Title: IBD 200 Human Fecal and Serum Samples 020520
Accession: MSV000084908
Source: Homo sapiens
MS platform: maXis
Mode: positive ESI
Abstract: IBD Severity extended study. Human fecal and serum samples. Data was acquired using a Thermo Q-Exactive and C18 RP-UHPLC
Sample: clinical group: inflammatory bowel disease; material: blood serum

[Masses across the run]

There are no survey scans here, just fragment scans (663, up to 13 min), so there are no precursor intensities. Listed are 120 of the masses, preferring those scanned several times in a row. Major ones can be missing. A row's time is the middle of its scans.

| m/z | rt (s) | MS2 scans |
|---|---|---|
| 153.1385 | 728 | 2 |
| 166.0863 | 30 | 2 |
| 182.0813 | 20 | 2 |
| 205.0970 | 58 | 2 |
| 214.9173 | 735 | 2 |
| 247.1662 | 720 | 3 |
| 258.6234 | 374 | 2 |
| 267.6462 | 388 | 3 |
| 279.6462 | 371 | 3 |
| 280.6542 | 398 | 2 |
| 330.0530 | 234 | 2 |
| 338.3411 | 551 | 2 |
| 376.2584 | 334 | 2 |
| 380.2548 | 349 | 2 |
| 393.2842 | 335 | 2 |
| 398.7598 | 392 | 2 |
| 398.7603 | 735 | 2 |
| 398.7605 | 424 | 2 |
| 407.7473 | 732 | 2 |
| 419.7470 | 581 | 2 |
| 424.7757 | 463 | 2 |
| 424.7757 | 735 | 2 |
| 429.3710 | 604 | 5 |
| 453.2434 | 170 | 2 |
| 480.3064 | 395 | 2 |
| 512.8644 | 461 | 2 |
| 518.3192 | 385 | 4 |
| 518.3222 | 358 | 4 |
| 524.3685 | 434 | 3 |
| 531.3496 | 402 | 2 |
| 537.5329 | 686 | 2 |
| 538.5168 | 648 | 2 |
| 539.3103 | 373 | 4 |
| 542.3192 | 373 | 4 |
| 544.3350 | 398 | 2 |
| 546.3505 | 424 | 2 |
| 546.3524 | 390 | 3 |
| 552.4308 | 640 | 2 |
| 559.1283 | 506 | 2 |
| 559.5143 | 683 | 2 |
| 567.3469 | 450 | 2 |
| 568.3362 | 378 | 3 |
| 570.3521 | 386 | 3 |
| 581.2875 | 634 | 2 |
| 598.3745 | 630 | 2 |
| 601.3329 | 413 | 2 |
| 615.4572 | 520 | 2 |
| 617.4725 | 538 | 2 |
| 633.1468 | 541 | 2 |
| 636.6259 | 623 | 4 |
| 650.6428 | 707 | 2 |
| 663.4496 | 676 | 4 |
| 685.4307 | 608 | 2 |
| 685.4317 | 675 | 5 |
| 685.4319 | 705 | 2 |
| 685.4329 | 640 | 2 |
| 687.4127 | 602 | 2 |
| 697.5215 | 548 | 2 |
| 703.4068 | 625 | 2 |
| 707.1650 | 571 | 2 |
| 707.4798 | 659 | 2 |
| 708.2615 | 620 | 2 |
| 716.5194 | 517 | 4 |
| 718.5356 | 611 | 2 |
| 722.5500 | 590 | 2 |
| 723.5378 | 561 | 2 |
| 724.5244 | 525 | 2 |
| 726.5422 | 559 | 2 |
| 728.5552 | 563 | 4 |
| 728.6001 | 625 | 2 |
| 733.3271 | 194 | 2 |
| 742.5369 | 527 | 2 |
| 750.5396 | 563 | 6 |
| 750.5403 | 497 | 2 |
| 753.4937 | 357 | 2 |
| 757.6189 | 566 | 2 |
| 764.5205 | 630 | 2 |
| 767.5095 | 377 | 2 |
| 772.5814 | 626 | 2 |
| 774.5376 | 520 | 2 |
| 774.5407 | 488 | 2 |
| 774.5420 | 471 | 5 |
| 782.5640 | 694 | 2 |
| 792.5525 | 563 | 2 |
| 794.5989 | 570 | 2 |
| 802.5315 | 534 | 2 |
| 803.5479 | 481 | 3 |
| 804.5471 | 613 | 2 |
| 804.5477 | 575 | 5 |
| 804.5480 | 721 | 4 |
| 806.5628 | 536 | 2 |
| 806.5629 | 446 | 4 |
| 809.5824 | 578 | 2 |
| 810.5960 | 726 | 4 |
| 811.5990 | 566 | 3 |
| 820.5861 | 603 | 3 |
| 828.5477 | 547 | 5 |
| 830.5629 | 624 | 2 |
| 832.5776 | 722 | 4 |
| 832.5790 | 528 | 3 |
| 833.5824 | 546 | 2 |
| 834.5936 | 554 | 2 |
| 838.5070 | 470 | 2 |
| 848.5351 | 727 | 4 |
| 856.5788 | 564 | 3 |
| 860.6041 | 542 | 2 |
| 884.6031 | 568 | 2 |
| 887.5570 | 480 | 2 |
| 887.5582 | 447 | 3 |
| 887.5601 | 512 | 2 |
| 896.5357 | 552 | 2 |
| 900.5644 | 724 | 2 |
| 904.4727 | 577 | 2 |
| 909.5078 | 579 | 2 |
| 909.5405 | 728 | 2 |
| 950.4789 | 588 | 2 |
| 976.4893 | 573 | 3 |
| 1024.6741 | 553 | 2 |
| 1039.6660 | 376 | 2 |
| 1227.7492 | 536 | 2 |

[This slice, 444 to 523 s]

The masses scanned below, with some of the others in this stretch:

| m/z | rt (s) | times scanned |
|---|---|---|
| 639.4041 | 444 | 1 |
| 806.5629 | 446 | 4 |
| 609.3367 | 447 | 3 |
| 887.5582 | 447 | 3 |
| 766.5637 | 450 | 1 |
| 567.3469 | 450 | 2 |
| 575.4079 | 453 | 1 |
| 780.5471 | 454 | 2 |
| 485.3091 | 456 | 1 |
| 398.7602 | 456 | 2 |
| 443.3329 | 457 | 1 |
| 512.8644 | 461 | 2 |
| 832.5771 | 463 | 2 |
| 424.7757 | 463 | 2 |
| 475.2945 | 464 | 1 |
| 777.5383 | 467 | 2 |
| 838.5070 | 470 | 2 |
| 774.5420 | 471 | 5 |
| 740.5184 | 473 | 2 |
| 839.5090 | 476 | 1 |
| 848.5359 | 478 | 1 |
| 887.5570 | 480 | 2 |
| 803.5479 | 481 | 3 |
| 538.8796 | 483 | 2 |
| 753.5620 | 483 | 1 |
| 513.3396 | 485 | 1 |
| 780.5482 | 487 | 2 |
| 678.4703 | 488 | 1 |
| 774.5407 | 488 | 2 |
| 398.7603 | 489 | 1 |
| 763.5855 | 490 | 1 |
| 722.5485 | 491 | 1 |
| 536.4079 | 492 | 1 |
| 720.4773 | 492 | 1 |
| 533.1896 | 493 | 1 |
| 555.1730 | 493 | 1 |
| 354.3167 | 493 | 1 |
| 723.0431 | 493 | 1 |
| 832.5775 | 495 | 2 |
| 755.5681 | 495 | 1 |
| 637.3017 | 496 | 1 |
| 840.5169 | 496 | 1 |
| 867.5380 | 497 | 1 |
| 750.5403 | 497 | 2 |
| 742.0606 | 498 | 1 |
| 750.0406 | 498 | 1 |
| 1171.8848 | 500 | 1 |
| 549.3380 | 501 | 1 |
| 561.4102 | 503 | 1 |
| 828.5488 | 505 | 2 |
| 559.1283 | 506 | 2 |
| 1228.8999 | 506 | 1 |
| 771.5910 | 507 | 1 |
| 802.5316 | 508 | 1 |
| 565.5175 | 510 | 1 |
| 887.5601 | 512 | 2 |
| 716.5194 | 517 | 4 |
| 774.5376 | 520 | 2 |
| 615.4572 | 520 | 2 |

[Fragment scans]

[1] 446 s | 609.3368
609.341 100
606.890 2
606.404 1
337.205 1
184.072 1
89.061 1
Ion formula C34H50NaO8+; adduct and structure open. Another ion of the same compound would help confirm this.

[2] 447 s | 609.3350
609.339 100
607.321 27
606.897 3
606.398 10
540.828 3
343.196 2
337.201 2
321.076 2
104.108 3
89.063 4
Tentative composition C34H50NaO8+. Another ion of the same compound would help confirm this.

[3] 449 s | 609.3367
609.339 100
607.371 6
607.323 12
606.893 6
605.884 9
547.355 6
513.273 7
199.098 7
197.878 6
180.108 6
Ion formula C34H50NaO8+; adduct and structure open. Another ion of the same compound would help confirm this.

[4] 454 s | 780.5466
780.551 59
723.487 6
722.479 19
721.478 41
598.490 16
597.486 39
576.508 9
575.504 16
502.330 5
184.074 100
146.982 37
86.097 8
Tentative composition C42H80NNaO8P+. Estimated probability 0.62.
Annotated peaks: m/z 86.097 C5H12N+; m/z 146.982 C2H5NaO4P+; m/z 721.478 C39H71NaO8P+

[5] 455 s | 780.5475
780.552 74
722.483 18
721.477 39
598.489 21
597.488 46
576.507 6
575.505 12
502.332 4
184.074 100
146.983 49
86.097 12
Tentative composition C42H80NNaO8P+. Estimated probability 0.62.
Annotated peaks: m/z 86.097 C5H12N+; m/z 146.983 C2H5NaO4P+; m/z 721.477 C39H71NaO8P+; m/z 780.552 precursor

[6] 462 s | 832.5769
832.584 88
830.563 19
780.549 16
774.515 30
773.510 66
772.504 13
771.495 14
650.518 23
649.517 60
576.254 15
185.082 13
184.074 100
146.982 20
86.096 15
Tentative composition C46H84NNaO8P+. Estimated probability 0.77.
Annotated peaks: m/z 86.096 C5H12N+; m/z 146.982 C2H5NaO4P+; m/z 185.082 C9H13O4+; m/z 773.510 C43H75NaO8P+; m/z 832.584 precursor

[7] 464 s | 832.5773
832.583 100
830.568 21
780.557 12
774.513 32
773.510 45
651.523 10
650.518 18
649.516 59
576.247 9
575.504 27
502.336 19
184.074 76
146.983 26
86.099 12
Tentative composition C46H84NNaO8P+. Estimated probability 0.77.
Annotated peaks: m/z 146.983 C2H5NaO4P+; m/z 773.510 C43H75NaO8P+; m/z 774.513 C42H74NNaO8P+; m/z 832.583 precursor

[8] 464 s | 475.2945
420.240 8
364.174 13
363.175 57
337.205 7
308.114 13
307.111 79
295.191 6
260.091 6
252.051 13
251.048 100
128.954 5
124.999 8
C28H44O4P+; most likely C28H43O4P as [M+H]+. No structure assigned. Estimated probability 0.89.
Annotated peaks: m/z 251.048 C12H12O4P+; m/z 307.111 C16H20O4P+; m/z 363.175 C20H28O4P+

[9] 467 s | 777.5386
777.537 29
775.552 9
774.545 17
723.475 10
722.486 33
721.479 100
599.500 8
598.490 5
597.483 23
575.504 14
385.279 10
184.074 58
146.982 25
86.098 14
Precursor loses C4H8 to 721.479, C6H12O6 to 597.483.

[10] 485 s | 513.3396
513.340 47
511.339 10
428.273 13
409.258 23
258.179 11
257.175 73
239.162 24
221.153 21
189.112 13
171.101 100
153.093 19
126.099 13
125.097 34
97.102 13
Tentative composition C28H49O8+. Estimated probability 0.90.
Annotated peaks: m/z 97.102 C7H13+; m/z 125.097 C8H13O+; m/z 153.093 C9H13O2+; m/z 171.101 C9H15O3+; m/z 189.112 C9H17O4+; m/z 257.175 C14H25O4+; m/z 409.258 C23H37O6+; m/z 513.340 precursor

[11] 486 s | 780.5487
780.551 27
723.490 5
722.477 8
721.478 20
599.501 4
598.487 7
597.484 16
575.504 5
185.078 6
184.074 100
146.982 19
Tentative composition C42H80NNaO8P+. Estimated probability 0.62.
Annotated peaks: m/z 146.982 C2H5NaO4P+; m/z 721.478 C39H71NaO8P+; m/z 722.477 C38H70NNaO8P+; m/z 780.551 precursor

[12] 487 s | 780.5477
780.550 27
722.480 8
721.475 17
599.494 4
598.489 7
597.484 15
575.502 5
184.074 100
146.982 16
Tentative composition C42H80NNaO8P+. Estimated probability 0.62.
Annotated peaks: m/z 146.982 C2H5NaO4P+; m/z 780.550 precursor

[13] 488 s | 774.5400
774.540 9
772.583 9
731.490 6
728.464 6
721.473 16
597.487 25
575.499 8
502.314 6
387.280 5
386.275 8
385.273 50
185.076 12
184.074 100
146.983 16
Tentative composition C45H77NO7P+. Estimated probability 0.89. Class: Glycerophospholipids. This scan alone may not settle the call.
Annotated peaks: m/z 502.314 C29H45NO4P+; m/z 774.540 precursor

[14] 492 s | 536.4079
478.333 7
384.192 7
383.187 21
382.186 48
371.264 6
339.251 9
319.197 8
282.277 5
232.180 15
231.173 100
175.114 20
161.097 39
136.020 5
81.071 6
Tentative composition C35H54NO3+.

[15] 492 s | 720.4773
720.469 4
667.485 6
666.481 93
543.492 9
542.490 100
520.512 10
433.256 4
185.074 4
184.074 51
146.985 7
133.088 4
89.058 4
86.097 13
Probably PS 31:1, C37H70NO10P, as [M+H]+. This scan alone may not settle the call. Estimated probability 0.79.
Annotated peaks: m/z 86.097 C5H12N+; m/z 146.985 C4H4O4P+; m/z 433.256 C18H42O9P+; m/z 520.512 C34H66NO2+

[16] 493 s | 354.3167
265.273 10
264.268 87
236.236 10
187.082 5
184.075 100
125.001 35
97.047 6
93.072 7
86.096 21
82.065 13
Low-mass fragments fit 86.096 C5H12N+, 82.065 C5H8N+.

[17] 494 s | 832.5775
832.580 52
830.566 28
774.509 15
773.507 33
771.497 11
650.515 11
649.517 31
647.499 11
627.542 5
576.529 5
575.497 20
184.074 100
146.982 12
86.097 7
Tentative composition C46H84NNaO8P+. Estimated probability 0.77. Class: Glycerophospholipids.
Annotated peaks: m/z 86.097 C5H12N+; m/z 146.982 C2H5NaO4P+; m/z 832.580 precursor

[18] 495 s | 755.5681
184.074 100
Formula candidates: C42H80N2O7P+, score 0.10.

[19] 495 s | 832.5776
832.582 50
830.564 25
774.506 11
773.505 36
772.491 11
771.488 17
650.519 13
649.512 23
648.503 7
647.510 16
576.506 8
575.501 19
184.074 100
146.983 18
Tentative composition C46H84NNaO8P+. Estimated probability 0.77.
Annotated peaks: m/z 146.983 C2H5NaO4P+; m/z 832.582 precursor

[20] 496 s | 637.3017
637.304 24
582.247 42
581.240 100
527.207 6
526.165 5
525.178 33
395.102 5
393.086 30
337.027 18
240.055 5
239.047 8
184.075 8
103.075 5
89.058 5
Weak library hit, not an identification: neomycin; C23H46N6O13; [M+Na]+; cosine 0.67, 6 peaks.

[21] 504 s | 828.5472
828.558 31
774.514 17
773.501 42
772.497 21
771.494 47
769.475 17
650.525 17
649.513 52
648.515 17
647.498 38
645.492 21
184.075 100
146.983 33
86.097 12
Tentative composition C46H80NNaO8P+. Estimated probability 0.79. Class: Glycerophospholipids.
Annotated peaks: m/z 86.097 C5H12N+; m/z 146.983 C2H5NaO4P+; m/z 650.525 C37H74NNaO4P+; m/z 771.494 C43H73NaO8P+; m/z 773.501 C42H73NNaO8P+•; m/z 828.558 precursor

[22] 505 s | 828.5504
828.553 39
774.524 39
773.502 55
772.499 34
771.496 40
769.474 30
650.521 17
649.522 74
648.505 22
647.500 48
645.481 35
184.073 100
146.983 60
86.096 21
Tentative composition C46H80NNaO8P+. Estimated probability 0.54.
Annotated peaks: m/z 86.096 C5H12N+; m/z 146.983 C2H5NaO4P+; m/z 650.521 C42H68NO4+; m/z 771.496 C43H73NaO8P+; m/z 772.499 C42H72NNaO8P+; m/z 773.502 C42H73NNaO8P+•; m/z 828.553 precursor

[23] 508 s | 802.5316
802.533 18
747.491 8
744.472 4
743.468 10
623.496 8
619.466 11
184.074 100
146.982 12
Probably PC 38:8, C46H76NO8P, as [M+H]+. Estimated probability 0.87.
Annotated peaks: m/z 743.468 C43H68O8P+

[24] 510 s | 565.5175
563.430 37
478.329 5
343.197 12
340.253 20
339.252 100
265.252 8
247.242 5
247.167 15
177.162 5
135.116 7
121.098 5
Ion formula C36H69O4+; adduct and structure open. This scan alone may not settle the call.

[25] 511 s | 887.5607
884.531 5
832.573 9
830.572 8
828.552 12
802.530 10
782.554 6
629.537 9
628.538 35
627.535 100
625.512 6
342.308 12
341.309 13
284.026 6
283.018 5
C47H84O13P+; most likely C47H83O13P as [M+H]+. No structure assigned. Estimated probability 0.90. Class: Glycerophospholipids.
Annotated peaks: m/z 283.018 C15H8O4P+; m/z 341.309 C21H41O3+; m/z 627.535 C41H71O4+; m/z 828.552 C45H81O11P+•

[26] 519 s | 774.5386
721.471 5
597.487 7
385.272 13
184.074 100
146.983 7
Tentative composition C45H77NO7P+. Estimated probability 0.88. Class: Glycerophospholipids. This scan alone may not settle the call.
Annotated peaks: m/z 385.272 C18H42O6P+

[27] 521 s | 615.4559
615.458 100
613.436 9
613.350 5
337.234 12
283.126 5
Tentative composition C36H64NaO6+. This scan alone may not settle the call.

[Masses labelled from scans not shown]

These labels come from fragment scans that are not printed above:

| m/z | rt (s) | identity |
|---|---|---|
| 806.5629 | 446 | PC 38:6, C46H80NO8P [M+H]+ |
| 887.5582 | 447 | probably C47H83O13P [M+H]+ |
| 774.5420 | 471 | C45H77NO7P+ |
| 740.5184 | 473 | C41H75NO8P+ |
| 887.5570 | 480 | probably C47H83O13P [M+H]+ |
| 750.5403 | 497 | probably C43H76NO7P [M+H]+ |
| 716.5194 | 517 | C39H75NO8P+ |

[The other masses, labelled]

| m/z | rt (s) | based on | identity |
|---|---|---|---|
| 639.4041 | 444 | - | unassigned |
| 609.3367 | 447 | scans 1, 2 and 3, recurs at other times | probably C34H50NaO8+ (perhaps background, or a peak's tail) |
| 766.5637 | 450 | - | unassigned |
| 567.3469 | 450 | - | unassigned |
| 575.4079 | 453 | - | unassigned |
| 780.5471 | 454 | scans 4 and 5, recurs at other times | tentatively C42H80NNaO8P+ (perhaps background, or a peak's tail) |
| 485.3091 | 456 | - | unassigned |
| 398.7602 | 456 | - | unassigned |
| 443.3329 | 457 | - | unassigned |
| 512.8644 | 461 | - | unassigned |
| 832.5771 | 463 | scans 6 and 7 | tentatively C46H84NNaO8P+ |
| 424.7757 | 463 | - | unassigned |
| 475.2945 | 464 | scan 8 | probably C28H43O4P [M+H]+ |
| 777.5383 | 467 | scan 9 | unassigned |
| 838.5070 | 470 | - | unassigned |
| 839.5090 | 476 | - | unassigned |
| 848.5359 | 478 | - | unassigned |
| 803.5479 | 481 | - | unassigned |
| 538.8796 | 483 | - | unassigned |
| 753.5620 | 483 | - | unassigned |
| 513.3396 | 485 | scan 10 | tentatively C28H49O8+ |
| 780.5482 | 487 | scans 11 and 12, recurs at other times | tentatively C42H80NNaO8P+ (perhaps background, or a peak's tail) |
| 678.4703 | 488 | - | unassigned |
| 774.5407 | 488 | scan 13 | tentatively C45H77NO7P+ |
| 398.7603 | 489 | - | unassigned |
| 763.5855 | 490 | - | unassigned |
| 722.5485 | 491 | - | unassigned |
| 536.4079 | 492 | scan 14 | tentatively C35H54NO3+ |
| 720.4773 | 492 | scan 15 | likely PS 31:1, C37H70NO10P [M+H]+ |
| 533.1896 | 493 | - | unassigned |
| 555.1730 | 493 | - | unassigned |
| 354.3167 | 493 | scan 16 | unassigned |
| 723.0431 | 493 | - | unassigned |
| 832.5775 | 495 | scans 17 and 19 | tentatively C46H84NNaO8P+ |
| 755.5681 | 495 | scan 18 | unassigned |
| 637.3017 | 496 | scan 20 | unassigned |
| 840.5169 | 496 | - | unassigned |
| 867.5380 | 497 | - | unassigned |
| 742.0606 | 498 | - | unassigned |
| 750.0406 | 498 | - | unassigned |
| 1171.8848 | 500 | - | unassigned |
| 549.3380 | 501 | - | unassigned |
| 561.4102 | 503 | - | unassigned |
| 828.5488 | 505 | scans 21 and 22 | tentatively C46H80NNaO8P+ |
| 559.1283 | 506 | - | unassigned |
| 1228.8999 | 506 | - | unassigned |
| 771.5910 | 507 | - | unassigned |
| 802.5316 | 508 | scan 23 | likely PC 38:8, C46H76NO8P [M+H]+ |
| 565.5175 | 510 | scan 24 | probably C36H69O4+ |
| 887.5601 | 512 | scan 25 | probably C47H83O13P [M+H]+ |
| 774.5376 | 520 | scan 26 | tentatively C45H77NO7P+ |
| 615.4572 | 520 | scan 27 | tentatively C36H64NaO6+ |